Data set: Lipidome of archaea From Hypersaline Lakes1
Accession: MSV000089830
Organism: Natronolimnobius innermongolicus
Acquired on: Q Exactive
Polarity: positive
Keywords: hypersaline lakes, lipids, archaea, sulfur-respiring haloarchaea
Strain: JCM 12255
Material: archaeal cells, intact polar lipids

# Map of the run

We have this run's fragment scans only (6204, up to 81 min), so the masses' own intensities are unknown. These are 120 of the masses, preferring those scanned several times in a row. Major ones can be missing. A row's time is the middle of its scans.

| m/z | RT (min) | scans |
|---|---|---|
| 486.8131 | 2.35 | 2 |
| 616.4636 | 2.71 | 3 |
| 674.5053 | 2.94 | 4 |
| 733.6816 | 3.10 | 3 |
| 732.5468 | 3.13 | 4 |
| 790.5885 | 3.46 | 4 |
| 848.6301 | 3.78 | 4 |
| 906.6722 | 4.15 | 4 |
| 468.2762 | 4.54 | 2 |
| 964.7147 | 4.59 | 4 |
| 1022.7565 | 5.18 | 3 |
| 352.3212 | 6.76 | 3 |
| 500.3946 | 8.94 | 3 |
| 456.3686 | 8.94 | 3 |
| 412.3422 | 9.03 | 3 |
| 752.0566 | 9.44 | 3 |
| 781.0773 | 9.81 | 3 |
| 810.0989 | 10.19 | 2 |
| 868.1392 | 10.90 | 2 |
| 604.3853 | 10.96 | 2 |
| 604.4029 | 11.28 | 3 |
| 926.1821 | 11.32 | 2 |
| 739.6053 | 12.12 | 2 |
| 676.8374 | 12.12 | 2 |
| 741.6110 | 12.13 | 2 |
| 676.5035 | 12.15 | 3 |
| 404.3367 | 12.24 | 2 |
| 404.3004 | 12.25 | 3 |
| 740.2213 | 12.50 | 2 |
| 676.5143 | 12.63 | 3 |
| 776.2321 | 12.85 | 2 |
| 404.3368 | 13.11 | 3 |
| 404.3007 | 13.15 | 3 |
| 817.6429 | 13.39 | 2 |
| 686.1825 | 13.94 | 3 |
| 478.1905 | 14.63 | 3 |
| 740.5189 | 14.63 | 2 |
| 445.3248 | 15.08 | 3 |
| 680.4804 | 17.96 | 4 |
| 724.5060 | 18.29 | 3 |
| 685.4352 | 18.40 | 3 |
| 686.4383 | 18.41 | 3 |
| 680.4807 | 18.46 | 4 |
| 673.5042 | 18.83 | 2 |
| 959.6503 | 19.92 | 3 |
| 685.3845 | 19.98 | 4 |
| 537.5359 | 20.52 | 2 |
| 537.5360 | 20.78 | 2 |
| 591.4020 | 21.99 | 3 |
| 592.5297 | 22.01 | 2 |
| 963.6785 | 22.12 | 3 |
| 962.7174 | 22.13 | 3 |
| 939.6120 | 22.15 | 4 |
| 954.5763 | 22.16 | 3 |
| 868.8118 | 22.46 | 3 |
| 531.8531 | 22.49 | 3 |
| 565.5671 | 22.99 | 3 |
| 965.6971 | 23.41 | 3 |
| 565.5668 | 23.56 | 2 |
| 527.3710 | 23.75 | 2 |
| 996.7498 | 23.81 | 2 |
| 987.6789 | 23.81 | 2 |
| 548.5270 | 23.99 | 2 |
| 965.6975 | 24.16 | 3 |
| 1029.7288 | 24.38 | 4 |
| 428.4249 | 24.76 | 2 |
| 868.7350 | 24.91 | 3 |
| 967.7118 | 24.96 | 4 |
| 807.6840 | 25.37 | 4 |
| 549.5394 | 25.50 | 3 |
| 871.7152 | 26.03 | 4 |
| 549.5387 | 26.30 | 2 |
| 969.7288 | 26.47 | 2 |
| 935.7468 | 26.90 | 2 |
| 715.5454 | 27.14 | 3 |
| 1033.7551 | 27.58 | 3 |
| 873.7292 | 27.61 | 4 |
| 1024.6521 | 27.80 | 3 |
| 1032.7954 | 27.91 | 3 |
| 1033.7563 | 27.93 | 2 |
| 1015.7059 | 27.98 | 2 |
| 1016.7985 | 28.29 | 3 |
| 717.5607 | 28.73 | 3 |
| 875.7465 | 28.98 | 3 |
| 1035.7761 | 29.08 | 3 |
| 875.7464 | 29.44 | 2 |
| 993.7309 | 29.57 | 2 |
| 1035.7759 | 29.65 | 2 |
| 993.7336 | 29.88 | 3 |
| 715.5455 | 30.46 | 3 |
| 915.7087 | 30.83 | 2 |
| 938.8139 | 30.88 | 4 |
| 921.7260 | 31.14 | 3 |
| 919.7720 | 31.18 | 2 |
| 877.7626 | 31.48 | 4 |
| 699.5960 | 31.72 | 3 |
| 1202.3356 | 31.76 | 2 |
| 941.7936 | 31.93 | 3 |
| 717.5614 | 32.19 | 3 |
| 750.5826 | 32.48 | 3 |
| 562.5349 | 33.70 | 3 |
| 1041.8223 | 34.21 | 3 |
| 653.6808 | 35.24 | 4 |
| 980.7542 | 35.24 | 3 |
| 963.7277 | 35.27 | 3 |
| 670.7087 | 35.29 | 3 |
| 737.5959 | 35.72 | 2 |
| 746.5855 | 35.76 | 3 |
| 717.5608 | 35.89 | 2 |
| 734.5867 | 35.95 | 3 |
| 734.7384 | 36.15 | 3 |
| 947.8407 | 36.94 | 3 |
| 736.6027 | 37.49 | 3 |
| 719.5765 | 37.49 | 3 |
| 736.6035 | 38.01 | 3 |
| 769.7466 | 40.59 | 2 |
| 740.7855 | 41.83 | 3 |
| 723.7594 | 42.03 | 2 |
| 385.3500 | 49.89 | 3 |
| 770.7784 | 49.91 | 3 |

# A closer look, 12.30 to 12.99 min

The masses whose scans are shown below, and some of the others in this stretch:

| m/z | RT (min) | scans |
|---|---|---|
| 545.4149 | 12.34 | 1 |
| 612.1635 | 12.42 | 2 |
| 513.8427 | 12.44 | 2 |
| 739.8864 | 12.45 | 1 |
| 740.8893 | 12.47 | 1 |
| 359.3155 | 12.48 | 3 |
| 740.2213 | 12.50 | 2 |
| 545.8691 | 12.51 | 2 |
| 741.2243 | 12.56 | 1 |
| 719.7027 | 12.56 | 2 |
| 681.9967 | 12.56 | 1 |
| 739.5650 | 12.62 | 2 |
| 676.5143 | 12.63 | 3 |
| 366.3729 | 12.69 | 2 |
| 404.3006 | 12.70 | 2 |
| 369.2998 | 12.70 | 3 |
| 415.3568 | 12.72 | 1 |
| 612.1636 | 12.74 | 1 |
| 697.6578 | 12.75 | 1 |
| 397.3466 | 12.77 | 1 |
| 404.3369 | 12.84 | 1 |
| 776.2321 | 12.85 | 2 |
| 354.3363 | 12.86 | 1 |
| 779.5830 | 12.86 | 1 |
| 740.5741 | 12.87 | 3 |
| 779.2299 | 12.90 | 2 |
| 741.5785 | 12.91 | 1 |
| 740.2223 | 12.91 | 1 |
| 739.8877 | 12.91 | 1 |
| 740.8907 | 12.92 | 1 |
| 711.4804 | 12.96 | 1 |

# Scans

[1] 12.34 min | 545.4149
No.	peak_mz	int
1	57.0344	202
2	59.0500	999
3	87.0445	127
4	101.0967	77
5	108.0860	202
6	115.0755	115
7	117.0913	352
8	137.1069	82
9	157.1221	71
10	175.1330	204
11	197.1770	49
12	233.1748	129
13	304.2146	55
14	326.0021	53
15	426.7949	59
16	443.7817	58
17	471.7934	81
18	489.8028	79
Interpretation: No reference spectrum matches. Formula: undetermined. Small ions: 117.0913 C6H13O2+, 115.0755 C6H11O2+, 101.0967 C6H13O+, 87.0445 C4H7O2+.

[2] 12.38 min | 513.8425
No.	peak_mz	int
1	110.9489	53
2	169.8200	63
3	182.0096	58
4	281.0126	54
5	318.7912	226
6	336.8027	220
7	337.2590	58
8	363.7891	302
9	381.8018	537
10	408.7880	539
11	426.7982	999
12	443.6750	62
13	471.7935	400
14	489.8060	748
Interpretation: Reads as inorganic or metal-containing ion.

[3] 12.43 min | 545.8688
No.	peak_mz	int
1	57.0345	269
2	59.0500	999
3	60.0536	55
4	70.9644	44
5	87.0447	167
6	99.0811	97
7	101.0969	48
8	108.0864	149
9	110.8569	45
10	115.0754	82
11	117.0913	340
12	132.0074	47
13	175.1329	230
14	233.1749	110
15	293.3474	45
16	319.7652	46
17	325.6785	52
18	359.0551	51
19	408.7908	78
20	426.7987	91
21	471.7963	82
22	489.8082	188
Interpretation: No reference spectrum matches. Formula: undetermined. Losses from the precursor: C4H8 to 489.8082. Small ions: 117.0913 C6H13O2+, 99.0811 C6H11O+, 87.0447 C4H7O2+.

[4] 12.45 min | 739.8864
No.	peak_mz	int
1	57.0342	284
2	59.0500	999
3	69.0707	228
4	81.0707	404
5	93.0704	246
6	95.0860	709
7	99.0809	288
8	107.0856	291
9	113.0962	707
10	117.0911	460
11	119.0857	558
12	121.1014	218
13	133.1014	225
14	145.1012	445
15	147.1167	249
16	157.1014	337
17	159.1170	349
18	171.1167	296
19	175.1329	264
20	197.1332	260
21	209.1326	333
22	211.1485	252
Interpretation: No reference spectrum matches. Formula: undetermined. Small ions: 157.1014 C12H13+, 133.1014 C10H13+, 121.1014 C9H13+, 119.0857 C9H11+, 113.0962 C7H13O+, 107.0856 C8H11+, 99.0809 C6H11O+, 95.0860 C7H11+, 93.0704 C7H9+, 81.0707 C6H9+, 69.0707 C5H9+, 59.0500 C3H7O+, 57.0342 C3H5O+.

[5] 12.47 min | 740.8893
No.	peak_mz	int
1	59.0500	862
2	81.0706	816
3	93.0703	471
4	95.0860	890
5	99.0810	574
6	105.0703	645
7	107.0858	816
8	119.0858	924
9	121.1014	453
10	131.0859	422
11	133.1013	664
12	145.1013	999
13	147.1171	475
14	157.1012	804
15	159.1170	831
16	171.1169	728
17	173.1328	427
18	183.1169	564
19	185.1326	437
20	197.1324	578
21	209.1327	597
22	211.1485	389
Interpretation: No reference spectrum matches. Formula: undetermined. Small ions: 173.1328 C13H17+, 147.1171 C11H15+, 133.1013 C10H13+, 131.0859 C10H11+, 121.1014 C9H13+, 119.0858 C9H11+, 107.0858 C8H11+, 105.0703 C8H9+, 99.0810 C6H11O+, 95.0860 C7H11+, 93.0703 C7H9+, 81.0706 C6H9+, 59.0500 C3H7O+.

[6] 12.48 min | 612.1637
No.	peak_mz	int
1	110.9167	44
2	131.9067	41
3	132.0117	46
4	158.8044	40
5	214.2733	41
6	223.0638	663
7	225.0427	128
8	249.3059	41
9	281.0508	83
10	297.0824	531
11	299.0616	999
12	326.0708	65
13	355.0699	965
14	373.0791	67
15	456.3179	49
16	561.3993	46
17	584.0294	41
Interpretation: Reads as siloxane background ion.

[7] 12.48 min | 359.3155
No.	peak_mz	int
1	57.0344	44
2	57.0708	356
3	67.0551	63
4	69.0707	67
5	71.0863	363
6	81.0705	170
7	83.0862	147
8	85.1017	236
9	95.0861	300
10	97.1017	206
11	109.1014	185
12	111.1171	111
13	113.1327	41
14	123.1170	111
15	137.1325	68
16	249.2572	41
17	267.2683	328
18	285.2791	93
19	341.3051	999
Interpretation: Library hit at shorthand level: MG 18:0 | C21H42O4 | [M+H]+.
Assigned peaks: 57.0344 = C3H5O+; 57.0708 = C4H9+; 67.0551 = C5H7+; 69.0707 = C5H9+; 71.0863 = C5H11+; 81.0705 = C6H9+; 83.0862 = C6H11+; 85.1017 = C6H13+; 95.0861 = C7H11+; 97.1017 = C7H13+; 109.1014 = C8H13+; 111.1171 = C8H15+; 123.1170 = C9H15+; 137.1325 = C10H17+

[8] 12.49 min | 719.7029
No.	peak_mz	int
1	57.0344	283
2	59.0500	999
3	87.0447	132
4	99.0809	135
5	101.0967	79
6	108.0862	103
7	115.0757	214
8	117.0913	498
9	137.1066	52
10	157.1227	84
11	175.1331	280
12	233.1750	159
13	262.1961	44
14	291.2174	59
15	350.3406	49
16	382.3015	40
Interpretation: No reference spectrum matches. Formula: undetermined. Small ions: 157.1227 C9H17O2+, 117.0913 C6H13O2+, 115.0757 C6H11O2+, 101.0967 C6H13O+, 99.0809 C6H11O+, 87.0447 C4H7O2+.

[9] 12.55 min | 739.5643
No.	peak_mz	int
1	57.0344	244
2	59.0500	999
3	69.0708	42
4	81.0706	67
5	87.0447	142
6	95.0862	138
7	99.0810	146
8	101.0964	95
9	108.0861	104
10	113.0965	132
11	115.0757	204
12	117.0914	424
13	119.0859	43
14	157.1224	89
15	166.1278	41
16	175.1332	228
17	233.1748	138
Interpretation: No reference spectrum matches. Formula: undetermined. Small ions: 117.0914 C6H13O2+, 115.0757 C6H11O2+, 113.0965 C7H13O+, 101.0964 C6H13O+, 99.0810 C6H11O+, 95.0862 C7H11+, 87.0447 C4H7O2+, 81.0706 C6H9+.

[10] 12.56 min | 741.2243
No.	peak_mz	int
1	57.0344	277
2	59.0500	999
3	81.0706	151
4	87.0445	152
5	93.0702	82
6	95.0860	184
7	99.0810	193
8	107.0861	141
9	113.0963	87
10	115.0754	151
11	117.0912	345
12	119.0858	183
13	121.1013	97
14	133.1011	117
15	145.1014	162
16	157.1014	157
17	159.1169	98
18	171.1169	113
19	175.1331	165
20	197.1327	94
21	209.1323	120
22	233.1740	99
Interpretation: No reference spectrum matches. Formula: undetermined. Small ions: 157.1014 C12H13+, 145.1014 C11H13+, 121.1013 C9H13+, 119.0858 C9H11+, 117.0912 C6H13O2+, 115.0754 C6H11O2+, 113.0963 C7H13O+, 107.0861 C8H11+, 99.0810 C6H11O+, 95.0860 C7H11+, 93.0702 C7H9+, 87.0445 C4H7O2+, 81.0706 C6H9+.

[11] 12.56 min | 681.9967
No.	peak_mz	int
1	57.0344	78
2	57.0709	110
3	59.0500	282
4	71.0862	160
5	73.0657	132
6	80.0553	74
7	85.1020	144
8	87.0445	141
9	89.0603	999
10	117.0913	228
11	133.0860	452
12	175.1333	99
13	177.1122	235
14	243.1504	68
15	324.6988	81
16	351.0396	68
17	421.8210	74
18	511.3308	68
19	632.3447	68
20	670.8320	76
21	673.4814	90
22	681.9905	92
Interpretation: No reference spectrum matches. Formula: undetermined. Small ions: 117.0913 C6H13O2+, 89.0603 C4H9O2+, 87.0445 C4H7O2+, 85.1020 C6H13+, 73.0657 C4H9O+, 71.0862 C5H11+. Often a marker: 89.0603 (polyethylene glycol unit); isomers are possible.

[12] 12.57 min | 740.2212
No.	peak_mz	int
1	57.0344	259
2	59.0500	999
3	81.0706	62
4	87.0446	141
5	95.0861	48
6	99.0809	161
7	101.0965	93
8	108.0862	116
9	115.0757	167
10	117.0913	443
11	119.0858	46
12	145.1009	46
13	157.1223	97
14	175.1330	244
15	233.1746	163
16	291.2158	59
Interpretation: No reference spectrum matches. Formula: undetermined. Small ions: 117.0913 C6H13O2+, 115.0757 C6H11O2+, 101.0965 C6H13O+, 99.0809 C6H11O+, 87.0446 C4H7O2+, 81.0706 C6H9+.

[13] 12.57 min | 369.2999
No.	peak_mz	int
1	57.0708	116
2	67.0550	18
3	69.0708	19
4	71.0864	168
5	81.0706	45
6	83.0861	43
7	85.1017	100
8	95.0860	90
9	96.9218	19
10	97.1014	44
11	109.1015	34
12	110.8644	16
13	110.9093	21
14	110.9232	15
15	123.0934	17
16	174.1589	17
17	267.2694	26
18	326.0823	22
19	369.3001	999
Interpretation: Composition C22H41O4+; not identified further.
Assigned peaks: 57.0708 = C4H9+; 67.0550 = C5H7+; 69.0708 = C5H9+; 71.0864 = C5H11+; 81.0706 = C6H9+; 83.0861 = C6H11+; 85.1017 = C6H13+; 95.0860 = C7H11+; 97.1014 = C7H13+; 109.1015 = C8H13+; 267.2694 = C18H35O+; 369.3001 = precursor
Candidates for C22H40O4 [M+H]+, with the chance of each: [(3S)-2-oxooxolan-3-yl] octadecanoate, CCCCCCCCCCCCCCCCCC(=O)OC1CCOC1=O (10%); not listed (90%)

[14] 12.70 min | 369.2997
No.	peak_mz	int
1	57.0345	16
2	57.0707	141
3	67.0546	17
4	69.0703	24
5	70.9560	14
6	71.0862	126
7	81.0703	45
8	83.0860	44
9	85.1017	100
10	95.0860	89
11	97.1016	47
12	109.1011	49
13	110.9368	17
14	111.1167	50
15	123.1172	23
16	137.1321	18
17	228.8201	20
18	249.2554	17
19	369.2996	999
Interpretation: Composition C22H41O4+; not identified further.
Assigned peaks: 57.0345 = C3H5O+; 57.0707 = C4H9+; 67.0546 = C5H7+; 69.0703 = C5H9+; 71.0862 = C5H11+; 81.0703 = C6H9+; 83.0860 = C6H11+; 85.1017 = C6H13+; 95.0860 = C7H11+; 97.1016 = C7H13+; 109.1011 = C8H13+; 111.1167 = C8H15+; 123.1172 = C9H15+; 369.2996 = precursor
Candidates for C22H40O4 [M+H]+, with the chance of each: [(3S)-2-oxooxolan-3-yl] octadecanoate, CCCCCCCCCCCCCCCCCC(=O)OC1CCOC1=O (10%); not listed (90%)

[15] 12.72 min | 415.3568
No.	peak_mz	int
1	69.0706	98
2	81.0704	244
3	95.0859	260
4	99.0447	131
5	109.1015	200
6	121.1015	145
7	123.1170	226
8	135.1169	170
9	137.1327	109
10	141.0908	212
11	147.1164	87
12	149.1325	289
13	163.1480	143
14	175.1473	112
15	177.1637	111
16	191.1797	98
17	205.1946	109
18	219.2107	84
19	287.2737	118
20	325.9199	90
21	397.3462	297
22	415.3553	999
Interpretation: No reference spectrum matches. Formula: undetermined. Small ions: 137.1327 C10H17+, 135.1169 C10H15+, 123.1170 C9H15+, 121.1015 C9H13+, 109.1015 C8H13+, 99.0447 C5H7O2+, 95.0859 C7H11+, 81.0704 C6H9+, 69.0706 C5H9+.

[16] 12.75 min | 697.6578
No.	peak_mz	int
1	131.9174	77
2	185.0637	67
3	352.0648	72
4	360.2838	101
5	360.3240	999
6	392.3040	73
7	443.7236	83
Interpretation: Tentative composition C44H86N2NaO2+. This ion alone may not settle the call.

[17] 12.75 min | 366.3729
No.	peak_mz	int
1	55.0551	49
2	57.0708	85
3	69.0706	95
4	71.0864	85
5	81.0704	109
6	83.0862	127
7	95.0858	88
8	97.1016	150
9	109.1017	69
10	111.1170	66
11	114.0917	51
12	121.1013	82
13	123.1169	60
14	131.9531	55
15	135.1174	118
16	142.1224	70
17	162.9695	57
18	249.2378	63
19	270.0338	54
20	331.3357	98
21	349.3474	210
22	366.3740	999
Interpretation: Likely formula C24H47NO ([M+H]+, ion C24H48NO+). A better scan would help confirm this.
Assigned peaks: 55.0551 = C4H7+; 57.0708 = C4H9+; 69.0706 = C5H9+; 71.0864 = C5H11+; 81.0704 = C6H9+; 83.0862 = C6H11+; 95.0858 = C7H11+; 97.1016 = C7H13+; 109.1017 = C8H13+; 111.1170 = C8H15+; 114.0917 = C6H12NO+; 121.1013 = C9H13+; 123.1169 = C9H15+; 135.1174 = C10H15+; 142.1224 = C8H16NO+; 349.3474 = C24H45O+ (loss of NH3); 366.3740 = precursor

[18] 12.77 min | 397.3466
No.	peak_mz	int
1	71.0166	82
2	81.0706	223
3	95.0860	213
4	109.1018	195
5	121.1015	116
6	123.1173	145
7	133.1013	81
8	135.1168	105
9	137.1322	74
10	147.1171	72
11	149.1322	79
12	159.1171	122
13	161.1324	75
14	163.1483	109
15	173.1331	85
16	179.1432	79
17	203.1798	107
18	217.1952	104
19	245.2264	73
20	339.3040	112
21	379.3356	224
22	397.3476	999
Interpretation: Composition C28H45O+; not identified further.
Assigned peaks: 81.0706 = C6H9+; 95.0860 = C7H11+; 109.1018 = C8H13+; 121.1015 = C9H13+; 123.1173 = C9H15+; 133.1013 = C10H13+; 135.1168 = C10H15+; 137.1322 = C10H17+; 147.1171 = C11H15+; 149.1322 = C11H17+; 159.1171 = C12H15+; 161.1324 = C12H17+; 163.1483 = C12H19+; 173.1331 = C13H17+; 179.1432 = C12H19O+; 203.1798 = C15H23+; 217.1952 = C16H25+; 397.3476 = precursor
Candidates, with the chance of each: ergosta-5,7,24(28)-trien-3beta-ol, C=C(CCC(C)C1CCC2C3=CC=C4CC(O)CCC4(C)C3CCC21C)C(C)C as [M+H]+ (13%); CC(=O)CCC=C(C)CCC=C(C)CCC=C(C)CCC=C(C)CCC=C(C)CO as [M+H-H2O]+ (4%); not listed (83%)

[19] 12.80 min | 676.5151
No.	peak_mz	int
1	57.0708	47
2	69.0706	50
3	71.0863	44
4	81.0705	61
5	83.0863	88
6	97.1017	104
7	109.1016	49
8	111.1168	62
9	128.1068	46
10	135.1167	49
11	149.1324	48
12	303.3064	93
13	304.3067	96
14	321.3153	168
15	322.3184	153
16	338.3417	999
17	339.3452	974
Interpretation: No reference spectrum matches. Formula: undetermined. Small ions: 111.1168 C8H15+, 97.1017 C7H13+, 83.0863 C6H11+, 81.0705 C6H9+, 69.0706 C5H9+.

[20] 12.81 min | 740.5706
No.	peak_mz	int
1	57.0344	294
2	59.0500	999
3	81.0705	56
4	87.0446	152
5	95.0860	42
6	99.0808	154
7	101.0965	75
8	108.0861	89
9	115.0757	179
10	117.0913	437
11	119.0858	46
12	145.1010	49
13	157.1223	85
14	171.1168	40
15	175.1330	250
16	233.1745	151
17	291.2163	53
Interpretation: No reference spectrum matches. Formula: undetermined. Small ions: 117.0913 C6H13O2+, 115.0757 C6H11O2+, 101.0965 C6H13O+, 99.0808 C6H11O+, 87.0446 C4H7O2+, 81.0705 C6H9+.

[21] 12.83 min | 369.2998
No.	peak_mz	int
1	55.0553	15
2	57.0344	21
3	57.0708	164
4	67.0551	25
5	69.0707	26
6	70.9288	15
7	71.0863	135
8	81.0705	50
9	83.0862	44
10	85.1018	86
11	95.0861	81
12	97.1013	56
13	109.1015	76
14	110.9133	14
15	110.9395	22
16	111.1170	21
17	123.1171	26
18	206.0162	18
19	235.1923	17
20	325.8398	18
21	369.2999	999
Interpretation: Composition C22H41O4+; not identified further.
Assigned peaks: 55.0553 = C4H7+; 57.0344 = C3H5O+; 57.0708 = C4H9+; 67.0551 = C5H7+; 69.0707 = C5H9+; 71.0863 = C5H11+; 81.0705 = C6H9+; 83.0862 = C6H11+; 85.1018 = C6H13+; 95.0861 = C7H11+; 97.1013 = C7H13+; 109.1015 = C8H13+; 111.1170 = C8H15+; 123.1171 = C9H15+; 235.1923 = C12H27O4+; 369.2999 = precursor
Candidates for C22H40O4 [M+H]+, with the chance of each: [(3S)-2-oxooxolan-3-yl] octadecanoate, CCCCCCCCCCCCCCCCCC(=O)OC1CCOC1=O (10%); not listed (90%)

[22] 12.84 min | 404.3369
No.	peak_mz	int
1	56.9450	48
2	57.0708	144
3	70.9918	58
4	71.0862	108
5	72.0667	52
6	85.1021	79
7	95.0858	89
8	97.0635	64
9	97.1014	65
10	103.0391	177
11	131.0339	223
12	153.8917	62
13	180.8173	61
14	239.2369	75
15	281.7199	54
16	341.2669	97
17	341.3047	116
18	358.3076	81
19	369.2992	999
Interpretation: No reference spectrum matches. Formula: undetermined. Small ions: 103.0391 C4H7O3+, 97.1014 C7H13+, 95.0858 C7H11+, 85.1021 C6H13+, 71.0862 C5H11+.

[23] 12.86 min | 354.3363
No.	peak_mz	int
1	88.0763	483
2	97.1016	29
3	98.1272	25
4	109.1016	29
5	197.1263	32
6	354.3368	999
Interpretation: Likely formula C22H43NO2 ([M+H]+, ion C22H44NO2+).
Assigned peaks: 88.0763 = C4H10NO+; 97.1016 = C7H13+; 109.1016 = C8H13+; 354.3368 = precursor

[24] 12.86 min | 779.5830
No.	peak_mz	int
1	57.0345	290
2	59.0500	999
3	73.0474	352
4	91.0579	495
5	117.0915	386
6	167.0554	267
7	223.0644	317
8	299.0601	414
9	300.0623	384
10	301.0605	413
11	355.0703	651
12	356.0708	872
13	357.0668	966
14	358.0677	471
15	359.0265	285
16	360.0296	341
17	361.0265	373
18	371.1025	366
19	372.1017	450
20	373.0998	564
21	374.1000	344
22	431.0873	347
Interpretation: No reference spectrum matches. Formula: undetermined. Small ions: 117.0915 C6H13O2+.

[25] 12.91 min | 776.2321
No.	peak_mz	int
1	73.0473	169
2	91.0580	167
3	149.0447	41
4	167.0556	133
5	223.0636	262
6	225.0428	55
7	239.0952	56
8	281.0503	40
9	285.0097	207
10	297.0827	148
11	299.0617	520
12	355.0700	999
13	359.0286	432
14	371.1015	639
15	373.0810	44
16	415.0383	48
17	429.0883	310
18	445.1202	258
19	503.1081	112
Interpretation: Reads as siloxane background ion.

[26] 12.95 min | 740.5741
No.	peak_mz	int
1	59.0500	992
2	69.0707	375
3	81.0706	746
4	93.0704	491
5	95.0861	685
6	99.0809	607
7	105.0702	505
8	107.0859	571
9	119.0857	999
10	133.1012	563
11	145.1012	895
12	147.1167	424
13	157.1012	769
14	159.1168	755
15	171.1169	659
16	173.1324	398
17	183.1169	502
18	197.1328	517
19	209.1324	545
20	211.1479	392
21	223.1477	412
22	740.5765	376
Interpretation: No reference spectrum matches. Formula: undetermined. Small ions: 119.0857 C9H11+, 107.0859 C8H11+, 105.0702 C8H9+, 99.0809 C6H11O+, 95.0861 C7H11+, 93.0704 C7H9+, 81.0706 C6H9+, 69.0707 C5H9+.

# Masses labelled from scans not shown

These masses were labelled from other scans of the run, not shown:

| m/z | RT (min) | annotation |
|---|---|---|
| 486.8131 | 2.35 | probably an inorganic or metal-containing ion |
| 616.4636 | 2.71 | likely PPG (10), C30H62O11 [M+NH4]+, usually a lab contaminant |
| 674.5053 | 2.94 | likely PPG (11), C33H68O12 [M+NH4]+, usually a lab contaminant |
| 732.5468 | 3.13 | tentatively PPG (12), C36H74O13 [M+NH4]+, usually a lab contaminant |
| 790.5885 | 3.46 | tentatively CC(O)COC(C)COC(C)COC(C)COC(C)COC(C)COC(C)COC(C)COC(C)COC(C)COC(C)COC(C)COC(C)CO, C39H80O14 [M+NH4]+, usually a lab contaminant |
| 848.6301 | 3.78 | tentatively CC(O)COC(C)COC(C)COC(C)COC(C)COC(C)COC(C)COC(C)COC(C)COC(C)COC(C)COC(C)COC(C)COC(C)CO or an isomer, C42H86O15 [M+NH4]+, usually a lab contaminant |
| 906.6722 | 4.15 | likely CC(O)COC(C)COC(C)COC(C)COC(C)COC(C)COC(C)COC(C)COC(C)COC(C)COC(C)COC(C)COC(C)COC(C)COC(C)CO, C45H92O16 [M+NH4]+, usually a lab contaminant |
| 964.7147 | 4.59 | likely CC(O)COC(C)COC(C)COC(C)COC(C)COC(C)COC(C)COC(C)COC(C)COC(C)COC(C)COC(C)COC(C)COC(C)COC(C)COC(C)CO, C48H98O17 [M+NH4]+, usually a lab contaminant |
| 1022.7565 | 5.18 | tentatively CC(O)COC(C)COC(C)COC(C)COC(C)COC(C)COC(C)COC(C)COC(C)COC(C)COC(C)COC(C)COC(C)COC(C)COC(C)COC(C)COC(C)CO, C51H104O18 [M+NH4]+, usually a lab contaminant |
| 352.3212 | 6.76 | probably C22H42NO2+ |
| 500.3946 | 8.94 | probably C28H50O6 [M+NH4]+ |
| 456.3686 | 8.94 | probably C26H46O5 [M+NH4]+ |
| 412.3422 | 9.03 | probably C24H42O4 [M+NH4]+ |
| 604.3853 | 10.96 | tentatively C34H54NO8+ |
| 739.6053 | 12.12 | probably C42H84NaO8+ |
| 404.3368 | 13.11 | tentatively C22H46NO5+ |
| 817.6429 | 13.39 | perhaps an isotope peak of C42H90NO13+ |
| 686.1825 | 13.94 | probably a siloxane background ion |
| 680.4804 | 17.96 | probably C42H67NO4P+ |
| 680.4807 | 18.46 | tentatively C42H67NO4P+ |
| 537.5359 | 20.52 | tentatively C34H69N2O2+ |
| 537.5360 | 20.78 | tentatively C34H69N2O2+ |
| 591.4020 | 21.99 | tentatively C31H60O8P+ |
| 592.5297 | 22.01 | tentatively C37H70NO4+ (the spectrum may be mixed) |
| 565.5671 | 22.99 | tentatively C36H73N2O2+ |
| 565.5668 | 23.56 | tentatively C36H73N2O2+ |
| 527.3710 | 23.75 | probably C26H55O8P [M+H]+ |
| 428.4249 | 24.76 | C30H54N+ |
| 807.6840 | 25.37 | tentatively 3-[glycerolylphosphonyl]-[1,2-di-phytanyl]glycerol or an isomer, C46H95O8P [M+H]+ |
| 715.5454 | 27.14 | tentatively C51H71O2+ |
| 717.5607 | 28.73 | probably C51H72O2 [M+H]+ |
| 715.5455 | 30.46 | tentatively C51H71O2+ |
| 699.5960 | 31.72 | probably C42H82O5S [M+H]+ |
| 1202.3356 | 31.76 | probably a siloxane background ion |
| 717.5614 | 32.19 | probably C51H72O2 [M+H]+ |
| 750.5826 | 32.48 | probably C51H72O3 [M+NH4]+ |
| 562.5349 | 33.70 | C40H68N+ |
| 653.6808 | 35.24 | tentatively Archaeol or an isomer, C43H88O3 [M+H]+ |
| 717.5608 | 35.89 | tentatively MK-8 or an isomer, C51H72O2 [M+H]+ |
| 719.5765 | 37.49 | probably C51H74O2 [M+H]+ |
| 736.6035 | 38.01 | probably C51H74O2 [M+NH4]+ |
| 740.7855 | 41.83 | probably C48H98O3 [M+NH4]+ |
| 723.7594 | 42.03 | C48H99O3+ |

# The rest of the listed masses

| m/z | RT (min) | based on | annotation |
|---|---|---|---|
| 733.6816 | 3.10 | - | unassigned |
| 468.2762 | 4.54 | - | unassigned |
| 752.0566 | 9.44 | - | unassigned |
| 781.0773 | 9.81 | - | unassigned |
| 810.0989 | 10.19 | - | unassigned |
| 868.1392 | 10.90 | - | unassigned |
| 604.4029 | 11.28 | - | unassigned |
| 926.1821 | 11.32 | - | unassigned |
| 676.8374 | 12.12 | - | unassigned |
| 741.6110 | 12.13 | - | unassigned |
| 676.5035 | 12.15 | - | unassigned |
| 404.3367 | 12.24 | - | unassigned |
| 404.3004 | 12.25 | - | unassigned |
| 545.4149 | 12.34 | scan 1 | unassigned |
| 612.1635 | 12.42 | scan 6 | probably a siloxane background ion |
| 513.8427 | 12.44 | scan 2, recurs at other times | probably an inorganic or metal-containing ion (perhaps background, or a peak's tail) |
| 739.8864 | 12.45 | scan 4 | unassigned |
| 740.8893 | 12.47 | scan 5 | unassigned |
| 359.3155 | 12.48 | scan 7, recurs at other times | putatively MG 18:0, C21H42O4 [M+H]+ (perhaps background, or a peak's tail) |
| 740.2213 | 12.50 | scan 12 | unassigned |
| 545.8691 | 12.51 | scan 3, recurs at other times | unassigned (perhaps background, or a peak's tail) |
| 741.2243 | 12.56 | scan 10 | unassigned |
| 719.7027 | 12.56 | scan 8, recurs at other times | unassigned (perhaps background, or a peak's tail) |
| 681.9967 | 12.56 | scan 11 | unassigned |
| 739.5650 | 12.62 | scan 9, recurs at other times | unassigned (perhaps background, or a peak's tail) |
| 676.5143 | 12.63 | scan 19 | unassigned |
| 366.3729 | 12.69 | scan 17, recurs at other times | probably C24H47NO [M+H]+ (perhaps background, or a peak's tail) |
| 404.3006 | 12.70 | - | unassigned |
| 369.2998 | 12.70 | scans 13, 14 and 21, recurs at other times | C22H41O4+ (perhaps background, or a peak's tail) |
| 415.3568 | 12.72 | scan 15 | unassigned |
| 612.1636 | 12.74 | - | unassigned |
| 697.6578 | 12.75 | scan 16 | tentatively C44H86N2NaO2+ |
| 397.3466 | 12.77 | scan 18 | C28H45O+ |
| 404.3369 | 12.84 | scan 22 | unassigned |
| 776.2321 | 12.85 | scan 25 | probably a siloxane background ion |
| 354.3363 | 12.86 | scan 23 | probably C22H43NO2 [M+H]+ |
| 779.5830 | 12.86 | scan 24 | unassigned |
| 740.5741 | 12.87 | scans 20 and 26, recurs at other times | unassigned (perhaps background, or a peak's tail) |
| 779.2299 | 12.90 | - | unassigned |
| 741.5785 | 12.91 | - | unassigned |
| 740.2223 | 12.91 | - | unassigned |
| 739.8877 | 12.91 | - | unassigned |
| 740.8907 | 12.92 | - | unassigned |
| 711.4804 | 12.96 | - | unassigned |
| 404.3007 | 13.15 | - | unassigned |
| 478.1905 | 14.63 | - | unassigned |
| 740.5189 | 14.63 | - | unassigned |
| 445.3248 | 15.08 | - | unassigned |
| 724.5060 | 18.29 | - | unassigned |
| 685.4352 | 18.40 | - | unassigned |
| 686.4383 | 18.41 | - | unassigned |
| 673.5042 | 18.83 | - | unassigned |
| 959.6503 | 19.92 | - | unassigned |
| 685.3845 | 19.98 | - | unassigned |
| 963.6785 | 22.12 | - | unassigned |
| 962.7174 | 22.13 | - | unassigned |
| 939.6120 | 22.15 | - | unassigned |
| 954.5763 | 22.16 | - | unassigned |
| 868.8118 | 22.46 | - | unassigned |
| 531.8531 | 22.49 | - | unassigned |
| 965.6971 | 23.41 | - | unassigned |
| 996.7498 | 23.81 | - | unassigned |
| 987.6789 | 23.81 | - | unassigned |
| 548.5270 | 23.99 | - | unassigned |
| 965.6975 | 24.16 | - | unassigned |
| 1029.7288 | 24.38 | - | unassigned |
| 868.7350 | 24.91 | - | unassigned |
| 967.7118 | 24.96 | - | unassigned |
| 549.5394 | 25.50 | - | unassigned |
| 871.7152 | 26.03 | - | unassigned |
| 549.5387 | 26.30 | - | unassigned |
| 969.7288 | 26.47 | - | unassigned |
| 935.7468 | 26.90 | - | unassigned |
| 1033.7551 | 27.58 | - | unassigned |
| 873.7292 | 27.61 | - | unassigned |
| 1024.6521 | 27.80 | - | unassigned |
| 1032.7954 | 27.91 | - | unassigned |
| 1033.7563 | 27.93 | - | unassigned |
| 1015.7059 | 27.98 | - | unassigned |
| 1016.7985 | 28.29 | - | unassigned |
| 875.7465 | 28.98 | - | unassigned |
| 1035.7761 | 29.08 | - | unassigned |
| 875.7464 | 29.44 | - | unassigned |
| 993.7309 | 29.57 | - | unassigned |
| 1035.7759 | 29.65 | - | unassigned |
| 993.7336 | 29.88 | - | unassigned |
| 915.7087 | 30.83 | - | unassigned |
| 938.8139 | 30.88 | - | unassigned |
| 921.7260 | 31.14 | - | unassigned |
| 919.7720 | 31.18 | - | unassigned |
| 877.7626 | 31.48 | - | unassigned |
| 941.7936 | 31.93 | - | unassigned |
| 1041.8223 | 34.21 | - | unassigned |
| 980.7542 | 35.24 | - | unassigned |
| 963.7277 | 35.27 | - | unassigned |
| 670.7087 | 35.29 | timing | probably [M+NH4]+ of the molecule that gives 653.6808 (tentatively Archaeol or an isomer) |
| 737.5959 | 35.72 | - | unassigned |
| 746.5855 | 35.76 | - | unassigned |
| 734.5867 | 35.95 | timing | probably [M+NH4]+ of the molecule that gives 717.5608 (tentatively MK-8 or an isomer) |
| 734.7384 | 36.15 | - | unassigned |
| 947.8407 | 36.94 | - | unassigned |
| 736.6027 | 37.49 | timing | probably [M+NH4]+ of the molecule that gives 719.5765 (C51H74O2) |
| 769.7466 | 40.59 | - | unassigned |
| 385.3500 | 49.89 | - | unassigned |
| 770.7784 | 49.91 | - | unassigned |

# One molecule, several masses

- At 35.24 min, 2 masses probably come from one molecule, tentatively Archaeol or an isomer (C43H88O3): 653.6808 [M+H]+ and 670.7087 [M+NH4]+.
- At 35.89 min, 2 masses probably come from one molecule, tentatively MK-8 or an isomer (C51H72O2): 717.5608 [M+H]+ and 734.5867 [M+NH4]+.
- At 37.49 min, 2 masses probably come from one molecule, C51H74O2: 719.5765 [M+H]+ and 736.6027 [M+NH4]+.